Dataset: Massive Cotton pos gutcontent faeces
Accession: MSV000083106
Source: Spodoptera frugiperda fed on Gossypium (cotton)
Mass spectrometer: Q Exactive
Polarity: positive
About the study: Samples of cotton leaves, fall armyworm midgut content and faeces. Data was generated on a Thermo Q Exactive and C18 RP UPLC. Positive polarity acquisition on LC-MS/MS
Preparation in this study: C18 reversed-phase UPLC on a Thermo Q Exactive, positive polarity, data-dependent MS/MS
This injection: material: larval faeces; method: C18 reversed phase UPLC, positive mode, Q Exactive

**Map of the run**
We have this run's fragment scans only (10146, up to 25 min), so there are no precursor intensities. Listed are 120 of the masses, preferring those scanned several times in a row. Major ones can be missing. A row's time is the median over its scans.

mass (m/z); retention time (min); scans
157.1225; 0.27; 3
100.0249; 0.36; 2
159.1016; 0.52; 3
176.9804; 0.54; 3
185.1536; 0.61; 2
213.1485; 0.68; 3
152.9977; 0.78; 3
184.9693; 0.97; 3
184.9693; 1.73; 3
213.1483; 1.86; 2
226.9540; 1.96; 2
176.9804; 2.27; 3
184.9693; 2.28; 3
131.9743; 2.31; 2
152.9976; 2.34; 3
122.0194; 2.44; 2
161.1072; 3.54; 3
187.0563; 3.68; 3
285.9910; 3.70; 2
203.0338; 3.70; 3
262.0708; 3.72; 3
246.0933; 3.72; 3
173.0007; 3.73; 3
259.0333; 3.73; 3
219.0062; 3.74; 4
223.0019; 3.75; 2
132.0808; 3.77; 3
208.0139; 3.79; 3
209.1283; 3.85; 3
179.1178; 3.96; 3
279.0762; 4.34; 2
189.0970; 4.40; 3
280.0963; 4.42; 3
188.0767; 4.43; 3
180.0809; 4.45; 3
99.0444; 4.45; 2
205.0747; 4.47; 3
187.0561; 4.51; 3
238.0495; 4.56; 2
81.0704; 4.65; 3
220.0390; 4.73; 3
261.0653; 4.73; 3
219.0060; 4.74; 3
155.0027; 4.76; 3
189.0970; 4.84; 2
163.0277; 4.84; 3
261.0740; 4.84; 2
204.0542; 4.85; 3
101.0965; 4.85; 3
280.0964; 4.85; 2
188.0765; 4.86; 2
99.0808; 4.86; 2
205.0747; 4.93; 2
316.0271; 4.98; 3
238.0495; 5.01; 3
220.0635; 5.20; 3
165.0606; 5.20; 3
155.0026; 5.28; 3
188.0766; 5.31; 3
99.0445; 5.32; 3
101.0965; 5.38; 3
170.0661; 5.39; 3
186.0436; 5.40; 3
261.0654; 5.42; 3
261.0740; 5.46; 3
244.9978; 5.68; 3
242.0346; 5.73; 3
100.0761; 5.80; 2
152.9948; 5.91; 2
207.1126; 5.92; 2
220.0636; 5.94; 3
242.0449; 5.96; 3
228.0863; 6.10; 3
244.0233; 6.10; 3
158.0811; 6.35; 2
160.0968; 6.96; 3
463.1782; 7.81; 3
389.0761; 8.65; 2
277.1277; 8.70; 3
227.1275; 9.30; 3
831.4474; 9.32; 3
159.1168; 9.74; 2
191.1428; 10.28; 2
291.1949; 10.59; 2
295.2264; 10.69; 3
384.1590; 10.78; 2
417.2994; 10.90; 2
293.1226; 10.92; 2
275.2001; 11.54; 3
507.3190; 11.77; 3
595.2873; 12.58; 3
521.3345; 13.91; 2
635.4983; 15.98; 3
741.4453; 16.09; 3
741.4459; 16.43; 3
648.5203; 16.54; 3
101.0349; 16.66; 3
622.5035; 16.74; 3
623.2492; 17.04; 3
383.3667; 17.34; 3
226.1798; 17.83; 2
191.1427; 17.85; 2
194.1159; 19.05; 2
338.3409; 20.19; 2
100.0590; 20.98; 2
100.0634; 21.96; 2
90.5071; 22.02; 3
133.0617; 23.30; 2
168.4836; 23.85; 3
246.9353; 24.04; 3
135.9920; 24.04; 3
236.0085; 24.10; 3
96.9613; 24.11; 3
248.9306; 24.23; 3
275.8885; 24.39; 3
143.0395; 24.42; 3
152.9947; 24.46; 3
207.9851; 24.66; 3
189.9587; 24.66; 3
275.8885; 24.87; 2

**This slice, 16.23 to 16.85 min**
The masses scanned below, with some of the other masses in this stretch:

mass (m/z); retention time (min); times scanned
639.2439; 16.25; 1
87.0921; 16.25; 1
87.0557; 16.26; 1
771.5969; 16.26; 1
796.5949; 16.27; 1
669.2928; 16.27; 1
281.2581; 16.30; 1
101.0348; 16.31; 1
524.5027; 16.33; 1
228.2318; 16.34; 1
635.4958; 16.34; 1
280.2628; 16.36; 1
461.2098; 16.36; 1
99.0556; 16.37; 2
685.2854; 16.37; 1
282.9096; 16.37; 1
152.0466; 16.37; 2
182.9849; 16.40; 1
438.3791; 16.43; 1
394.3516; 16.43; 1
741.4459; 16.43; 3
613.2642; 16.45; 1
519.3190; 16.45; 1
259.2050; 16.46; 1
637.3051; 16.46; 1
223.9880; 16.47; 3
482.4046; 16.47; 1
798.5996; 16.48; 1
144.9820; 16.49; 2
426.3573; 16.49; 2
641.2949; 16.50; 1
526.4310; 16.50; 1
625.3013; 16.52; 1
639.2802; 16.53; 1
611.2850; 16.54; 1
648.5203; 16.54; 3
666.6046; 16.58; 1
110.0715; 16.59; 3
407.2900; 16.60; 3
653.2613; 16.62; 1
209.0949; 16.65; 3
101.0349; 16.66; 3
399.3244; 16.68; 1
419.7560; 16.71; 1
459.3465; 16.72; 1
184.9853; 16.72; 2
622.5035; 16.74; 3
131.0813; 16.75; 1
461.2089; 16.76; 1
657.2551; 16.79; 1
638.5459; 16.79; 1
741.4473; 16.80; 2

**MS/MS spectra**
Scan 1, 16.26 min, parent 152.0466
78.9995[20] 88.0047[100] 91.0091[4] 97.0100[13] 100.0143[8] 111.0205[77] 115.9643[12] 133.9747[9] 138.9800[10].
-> Best ion formula, uncertain: C4H11NO3P+. This ion alone may not settle the call. Some main peaks are unassigned, so the spectrum may be mixed.

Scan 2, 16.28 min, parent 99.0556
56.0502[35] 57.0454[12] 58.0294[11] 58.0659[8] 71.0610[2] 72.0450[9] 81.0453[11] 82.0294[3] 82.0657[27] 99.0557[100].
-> Ion formula C4H7N2O+; adduct and structure open. (p = 1.00).
Assigned peaks: 99.0557 = C4H7N2O+ precursor | 82.0294 = C4H4NO+ | 81.0453 = C4H5N2+ | 72.0450 = C3H6NO+ | 71.0610 = C3H7N2+ | 58.0294 = C2H4NO+ | 57.0454 = C2H5N2+ | 56.0502 = C3H6N+

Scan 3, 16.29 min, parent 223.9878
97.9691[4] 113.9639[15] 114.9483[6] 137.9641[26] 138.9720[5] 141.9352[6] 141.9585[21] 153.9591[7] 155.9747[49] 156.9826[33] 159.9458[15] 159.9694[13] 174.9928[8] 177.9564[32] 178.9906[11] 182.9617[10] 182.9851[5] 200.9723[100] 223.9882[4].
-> Reads as inorganic or metal-containing ion. (p = 0.80)

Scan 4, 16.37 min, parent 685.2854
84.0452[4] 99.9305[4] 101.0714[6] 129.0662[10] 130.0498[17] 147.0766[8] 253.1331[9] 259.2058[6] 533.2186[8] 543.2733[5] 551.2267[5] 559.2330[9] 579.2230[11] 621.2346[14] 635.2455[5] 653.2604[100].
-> Neutral losses: CH4O to 653.2604. Fragments with one fitting formula: 147.0766 C5H11N2O3+, 130.0498 C5H8NO3+, 129.0662 C5H9N2O2+, 101.0714 C4H9N2O+.

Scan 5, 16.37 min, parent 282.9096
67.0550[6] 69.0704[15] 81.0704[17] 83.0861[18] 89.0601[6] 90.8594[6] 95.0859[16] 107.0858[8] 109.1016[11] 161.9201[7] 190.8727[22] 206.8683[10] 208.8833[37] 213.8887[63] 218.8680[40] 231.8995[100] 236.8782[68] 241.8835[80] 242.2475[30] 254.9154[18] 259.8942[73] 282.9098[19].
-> Reads as inorganic or metal-containing ion. (p = 0.80)

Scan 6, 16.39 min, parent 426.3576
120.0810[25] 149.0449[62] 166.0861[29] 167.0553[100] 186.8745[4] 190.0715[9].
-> Reads as siloxane background ion. (p = 0.95)

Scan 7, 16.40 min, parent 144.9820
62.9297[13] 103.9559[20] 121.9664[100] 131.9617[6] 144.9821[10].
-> Reads as inorganic or metal-containing ion. (p = 0.80)

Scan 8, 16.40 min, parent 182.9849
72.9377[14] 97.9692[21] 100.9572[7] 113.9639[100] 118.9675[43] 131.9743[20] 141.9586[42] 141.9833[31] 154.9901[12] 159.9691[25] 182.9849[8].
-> Reads as iron adduct ion (FeC5H7N2O2+). (p = 0.93)

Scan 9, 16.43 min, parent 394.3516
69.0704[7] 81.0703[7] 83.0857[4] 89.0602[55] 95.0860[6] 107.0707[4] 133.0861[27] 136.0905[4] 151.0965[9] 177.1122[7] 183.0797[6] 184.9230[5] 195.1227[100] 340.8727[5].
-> C21H48NO5+; most likely C21H44O5 as [M+NH4]+. No structure assigned. (p = 0.96). Likely class: Organooxygen compounds.
Chance of each structure for C21H44O5 [M+NH4]+: 2-[2-[2-(2-tridecoxyethoxy)ethoxy]ethoxy]ethanol, CCCCCCCCCCCCCOCCOCCOCCOCCO: 0.13 | 2-[2-[2-(2-tridecan-7-yloxyethoxy)ethoxy]ethoxy]ethanol, CCCCCCC(CCCCCC)OCCOCCOCCOCCO: 0.06 | CCCCCCCCCCCC(C)OCCOCCOCCOCCO (in silico): 0.04 | none of these: 0.77
Assigned peaks: 195.1227 = C8H19O5+ | 151.0965 = C6H15O4+ | 107.0707 = C4H11O3+ | 95.0860 = C7H11+ | 83.0857 = C6H11+ | 81.0703 = C6H9+ | 69.0704 = C5H9+

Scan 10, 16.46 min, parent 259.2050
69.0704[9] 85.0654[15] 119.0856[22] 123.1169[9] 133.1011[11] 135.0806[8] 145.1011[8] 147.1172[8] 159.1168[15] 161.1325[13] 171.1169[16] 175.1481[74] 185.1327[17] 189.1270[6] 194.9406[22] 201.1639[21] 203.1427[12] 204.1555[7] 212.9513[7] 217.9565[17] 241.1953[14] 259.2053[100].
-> Ion formula C18H27O+; adduct and structure open. (p = 1.00).
Assigned peaks: 259.2053 = C18H27O+ precursor | 241.1953 = C18H25+ | 203.1427 = C14H19O+ | 201.1639 = C15H21+ | 189.1270 = C13H17O+ | 185.1327 = C14H17+ | 175.1481 = C13H19+ | 171.1169 = C13H15+ | 161.1325 = C12H17+ | 159.1168 = C12H15+ | 147.1172 = C11H15+ | 145.1011 = C11H13+ | 135.0806 = C9H11O+ | 133.1011 = C10H13+ | 123.1169 = C9H15+ | 119.0856 = C9H11+ | 85.0654 = C5H9O+ | 69.0704 = C5H9+

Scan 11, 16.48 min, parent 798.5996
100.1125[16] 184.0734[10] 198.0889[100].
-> Best ion formula, uncertain: C45H85NO8P+.
Assigned peaks: 198.0889 = C6H17NO4P+ | 184.0734 = C5H15NO4P+ | 100.1125 = C6H14N+

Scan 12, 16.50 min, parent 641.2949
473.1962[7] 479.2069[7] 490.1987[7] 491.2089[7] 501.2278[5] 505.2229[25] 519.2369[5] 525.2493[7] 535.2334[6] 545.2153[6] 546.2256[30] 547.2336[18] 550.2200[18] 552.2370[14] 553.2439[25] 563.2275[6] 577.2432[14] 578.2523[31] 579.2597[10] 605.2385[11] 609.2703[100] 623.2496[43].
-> Best ion formula, uncertain: C36H41N4O7+. A better scan would help confirm this. (p = 0.70).
Assigned peaks: 609.2703 = C35H37N4O6+ | 579.2597 = C34H35N4O5+ | 578.2523 = C34H34N4O5+• | 553.2439 = C32H33N4O5+ | 552.2370 = C32H32N4O5+• | 547.2336 = C33H31N4O4+ | 546.2256 = C30H32N3O7+ | 525.2493 = C31H33N4O4+ | 501.2278 = C31H33O6+ | 490.1987 = C27H28N3O6+ | 479.2069 = C28H31O7+ | 473.1962 = C29H29O6+

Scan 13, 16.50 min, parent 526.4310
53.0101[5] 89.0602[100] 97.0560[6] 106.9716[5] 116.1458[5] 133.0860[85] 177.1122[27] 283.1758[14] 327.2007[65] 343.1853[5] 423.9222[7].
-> C27H60NO8+; most likely C27H56O8 as [M+NH4]+. No structure assigned. (p = 0.98). Likely class: Organooxygen compounds.
Chance of each structure for C27H56O8 [M+NH4]+: CCCCCCCCCCCCCOCCOCCOCCOCCOCCOCCOCCO: 0.19 | CCCCCCCCCCCC(C)OCCOCCOCCOCCOCCOCCOCCO (in silico): 0.10 | none of these: 0.71
Assigned peaks: 283.1758 = C12H27O7+

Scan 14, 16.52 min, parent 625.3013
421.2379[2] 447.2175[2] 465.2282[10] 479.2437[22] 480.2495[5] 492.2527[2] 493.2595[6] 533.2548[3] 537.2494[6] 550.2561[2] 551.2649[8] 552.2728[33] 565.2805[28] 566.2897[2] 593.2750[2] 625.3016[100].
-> C36H41N4O6+; most likely C36H40N4O6 as [M+H]+. No structure assigned. (p = 0.91). Likely class: Tetrapyrroles and derivatives.
Chance of each structure for C36H40N4O6 [M+H]+: COC(=O)CCC1=C(C)c2cc3[nH]c(cc3C)cc3[nH]c(cc4nc(cc1n2)C(CCC(=O)OC)=C4C)c(CCC(=O)OC)c3C: 0.10 | COC(=O)CCC1=C(C)c2cc3[nH]c(cc4[nH]c(cc5nc(cc1n2)C(CCC(=O)OC)=C5C)c(=C(C)O)c4C)c(=C(C)O)c3C: 0.03 | none of these: 0.87
Assigned peaks: 625.3016 = C36H41N4O6+ precursor | 593.2750 = C35H37N4O5+ | 565.2805 = C34H37N4O4+ | 552.2728 = C33H36N4O4+• | 551.2649 = C33H35N4O4+ | 537.2494 = C32H33N4O4+ | 533.2548 = C33H33N4O3+ | 421.2379 = C27H33O4+

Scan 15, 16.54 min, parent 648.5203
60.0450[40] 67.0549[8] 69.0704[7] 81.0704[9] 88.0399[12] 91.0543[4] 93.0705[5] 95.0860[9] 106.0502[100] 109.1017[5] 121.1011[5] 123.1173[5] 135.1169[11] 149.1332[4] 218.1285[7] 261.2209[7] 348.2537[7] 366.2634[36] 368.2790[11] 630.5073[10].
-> C39H70NO6+; most likely C39H69NO6 as [M+H]+. No structure assigned. (p = 0.93).
Assigned peaks: 366.2634 = C21H36NO4+ | 348.2537 = C21H34NO3+ | 149.1332 = C11H17+ | 135.1169 = C10H15+ | 123.1173 = C9H15+ | 121.1011 = C9H13+ | 109.1017 = C8H13+ | 106.0502 = C3H8NO3+ | 95.0860 = C7H11+ | 93.0705 = C7H9+ | 91.0543 = C7H7+ | 88.0399 = C3H6NO2+ | 81.0704 = C6H9+ | 69.0704 = C5H9+ | 67.0549 = C5H7+ | 60.0450 = C2H6NO+

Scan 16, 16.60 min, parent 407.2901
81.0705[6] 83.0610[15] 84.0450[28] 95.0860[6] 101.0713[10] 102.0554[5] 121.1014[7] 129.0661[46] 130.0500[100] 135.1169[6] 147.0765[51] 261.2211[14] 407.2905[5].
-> C23H38N2O4, seen as [M+H]+: FA 18:3 amide of glutamine. Double-bond position and branching are not determined. (N-acyl amide).
Assigned peaks: 407.2905 = C23H39N2O4+ precursor | 261.2211 = C18H29O+ | 147.0765 = C5H11N2O3+ | 135.1169 = C10H15+ | 130.0500 = C5H8NO3+ | 129.0661 = C5H9N2O2+ | 121.1014 = C9H13+ | 102.0554 = C4H8NO2+ | 101.0713 = C4H9N2O+ | 95.0860 = C7H11+ | 84.0450 = C4H6NO+ | 83.0610 = C4H7N2+ | 81.0705 = C6H9+

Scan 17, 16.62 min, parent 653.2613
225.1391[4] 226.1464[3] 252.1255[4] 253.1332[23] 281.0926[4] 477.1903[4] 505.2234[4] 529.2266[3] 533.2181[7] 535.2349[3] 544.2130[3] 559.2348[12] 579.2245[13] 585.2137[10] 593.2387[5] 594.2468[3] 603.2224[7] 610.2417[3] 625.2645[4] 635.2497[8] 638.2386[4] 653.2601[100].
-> Best formula C33H40ClF3N2O6 as [M+H]+; not identified further.
Assigned peaks: 653.2601 = C33H41ClF3N2O6+ precursor | 638.2386 = C32H38ClF3N2O6+• | 635.2497 = C33H39ClF3N2O5+ | 625.2645 = C32H41ClF3N2O5+ | 610.2417 = C31H38ClF3N2O5+• | 603.2224 = C32H35ClF3N2O4+ | 594.2468 = C31H38ClF3N2O4+• | 593.2387 = C31H37ClF3N2O4+ | 585.2137 = C32H33ClF3N2O3+ | 559.2348 = C31H35ClF3N2O2+ | 477.1903 = C26H28F3O5+ | 253.1332 = C16H17N2O+ | 252.1255 = C10H19FNO5+ | 226.1464 = C9H21FNO4+ | 225.1391 = C15H17N2+

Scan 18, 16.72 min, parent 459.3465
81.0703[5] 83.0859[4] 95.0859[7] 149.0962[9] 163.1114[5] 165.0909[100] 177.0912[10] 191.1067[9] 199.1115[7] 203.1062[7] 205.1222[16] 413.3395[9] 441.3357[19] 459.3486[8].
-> Ion formula C29H47O4+; adduct and structure open. (p = 1.00). Likely class: Prenol lipids.
Assigned peaks: 459.3486 = C29H47O4+ precursor | 205.1222 = C13H17O2+ | 203.1062 = C13H15O2+ | 199.1115 = C14H15O+ | 191.1067 = C12H15O2+ | 177.0912 = C11H13O2+ | 165.0909 = C10H13O2+ | 163.1114 = C11H15O+ | 149.0962 = C10H13O+ | 95.0859 = C7H11+ | 83.0859 = C6H11+ | 81.0703 = C6H9+

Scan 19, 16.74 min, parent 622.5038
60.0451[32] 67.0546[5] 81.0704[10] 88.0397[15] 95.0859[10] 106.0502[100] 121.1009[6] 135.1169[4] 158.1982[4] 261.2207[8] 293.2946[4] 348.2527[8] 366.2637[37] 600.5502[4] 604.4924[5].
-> C37H68NO6+; most likely C37H67NO6 as [M+H]+. No structure assigned. (p = 0.84).
Assigned peaks: 366.2637 = C21H36NO4+ | 135.1169 = C10H15+ | 121.1009 = C9H13+ | 106.0502 = C3H8NO3+ | 95.0859 = C7H11+ | 88.0397 = C3H6NO2+ | 81.0704 = C6H9+ | 67.0546 = C5H7+ | 60.0451 = C2H6NO+

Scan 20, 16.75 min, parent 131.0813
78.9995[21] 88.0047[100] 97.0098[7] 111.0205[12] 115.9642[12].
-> Best ion formula, uncertain: C5H11N2O2+. This ion alone may not settle the call. Some main peaks are unassigned, so the spectrum may be mixed.

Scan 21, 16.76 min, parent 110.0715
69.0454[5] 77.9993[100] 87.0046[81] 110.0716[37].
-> Ion formula C5H8N3+; adduct and structure open. A better scan would help confirm this. Some main peaks are unassigned, so the spectrum may be mixed.

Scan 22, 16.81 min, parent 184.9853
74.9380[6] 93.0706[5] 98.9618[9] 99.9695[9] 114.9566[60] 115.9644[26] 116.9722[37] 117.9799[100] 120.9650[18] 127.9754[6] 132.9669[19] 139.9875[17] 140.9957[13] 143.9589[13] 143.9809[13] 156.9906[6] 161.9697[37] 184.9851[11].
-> Reads as inorganic or metal-containing ion. (p = 0.80)

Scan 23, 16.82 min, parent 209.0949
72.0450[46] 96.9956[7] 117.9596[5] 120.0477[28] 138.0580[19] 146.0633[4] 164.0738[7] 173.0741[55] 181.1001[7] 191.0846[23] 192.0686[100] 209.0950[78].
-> Best ion formula, uncertain: C7H17N2O3S+. The call may need more than this one scan. (p = 0.83).
Assigned peaks: 209.0950 = C7H17N2O3S+ precursor | 192.0686 = C7H14NO3S+ | 191.0846 = C7H15N2O2S+ | 181.1001 = C6H17N2O2S+ | 173.0741 = C7H13N2OS+ | 164.0738 = C6H14NO2S+ | 146.0633 = C6H12NOS+ | 138.0580 = C4H12NO2S+ | 120.0477 = C4H10NOS+ | 96.9956 = CH5O3S+ | 72.0450 = C3H6NO+

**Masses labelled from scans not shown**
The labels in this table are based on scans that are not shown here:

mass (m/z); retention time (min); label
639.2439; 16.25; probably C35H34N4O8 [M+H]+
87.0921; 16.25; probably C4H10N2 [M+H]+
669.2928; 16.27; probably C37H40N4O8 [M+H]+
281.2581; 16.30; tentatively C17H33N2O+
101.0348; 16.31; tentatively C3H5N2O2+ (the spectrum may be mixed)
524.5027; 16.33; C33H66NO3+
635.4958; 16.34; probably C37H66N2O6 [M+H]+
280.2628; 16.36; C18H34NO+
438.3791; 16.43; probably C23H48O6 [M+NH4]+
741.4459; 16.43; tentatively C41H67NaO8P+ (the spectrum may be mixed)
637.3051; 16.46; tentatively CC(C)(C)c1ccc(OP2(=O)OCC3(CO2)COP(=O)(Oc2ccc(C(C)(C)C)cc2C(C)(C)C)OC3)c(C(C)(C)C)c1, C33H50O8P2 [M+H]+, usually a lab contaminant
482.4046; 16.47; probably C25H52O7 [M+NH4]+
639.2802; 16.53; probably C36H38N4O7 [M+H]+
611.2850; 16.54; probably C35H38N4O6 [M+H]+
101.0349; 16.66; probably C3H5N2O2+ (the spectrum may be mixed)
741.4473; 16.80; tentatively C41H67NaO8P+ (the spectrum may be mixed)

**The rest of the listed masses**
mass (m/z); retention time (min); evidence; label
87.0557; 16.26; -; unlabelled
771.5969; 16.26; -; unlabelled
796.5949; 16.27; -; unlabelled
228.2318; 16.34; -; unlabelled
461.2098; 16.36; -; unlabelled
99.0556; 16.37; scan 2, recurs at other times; C4H7N2O+ (perhaps background, or a peak's tail)
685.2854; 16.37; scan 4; unlabelled
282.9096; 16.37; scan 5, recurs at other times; probably an inorganic or metal-containing ion (perhaps background, or a peak's tail)
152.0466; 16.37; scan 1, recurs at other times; tentatively C4H11NO3P+ (the spectrum may be mixed) (perhaps background, or a peak's tail)
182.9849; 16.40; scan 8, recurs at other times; probably an iron adduct ion (perhaps background, or a peak's tail)
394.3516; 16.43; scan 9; probably C21H44O5 [M+NH4]+
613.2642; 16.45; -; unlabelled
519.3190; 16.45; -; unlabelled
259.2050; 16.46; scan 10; C18H27O+
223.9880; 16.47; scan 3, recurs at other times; probably an inorganic or metal-containing ion (perhaps background, or a peak's tail)
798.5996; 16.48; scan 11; tentatively C45H85NO8P+
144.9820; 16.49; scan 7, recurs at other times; probably an inorganic or metal-containing ion (perhaps background, or a peak's tail)
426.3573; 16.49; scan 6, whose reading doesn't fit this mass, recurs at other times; unlabelled (perhaps background, or a peak's tail)
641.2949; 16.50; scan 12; tentatively C36H41N4O7+
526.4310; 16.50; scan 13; probably C27H56O8 [M+NH4]+
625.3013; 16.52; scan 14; probably C36H40N4O6 [M+H]+
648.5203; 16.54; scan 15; probably C39H69NO6 [M+H]+
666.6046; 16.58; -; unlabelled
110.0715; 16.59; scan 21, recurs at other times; probably C5H8N3+ (the spectrum may be mixed) (perhaps background, or a peak's tail)
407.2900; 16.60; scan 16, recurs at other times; putatively FA 18:3 amide of glutamine, C23H38N2O4 [M+H]+ (perhaps background, or a peak's tail)
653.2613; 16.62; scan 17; probably C33H40ClF3N2O6 [M+H]+
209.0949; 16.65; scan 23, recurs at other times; tentatively C7H17N2O3S+ (perhaps background, or a peak's tail)
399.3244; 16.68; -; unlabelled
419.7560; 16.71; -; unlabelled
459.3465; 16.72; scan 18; C29H47O4+
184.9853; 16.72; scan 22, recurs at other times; probably an inorganic or metal-containing ion (perhaps background, or a peak's tail)
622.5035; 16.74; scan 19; probably C37H67NO6 [M+H]+
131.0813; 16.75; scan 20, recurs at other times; tentatively C5H11N2O2+ (the spectrum may be mixed) (perhaps background, or a peak's tail)
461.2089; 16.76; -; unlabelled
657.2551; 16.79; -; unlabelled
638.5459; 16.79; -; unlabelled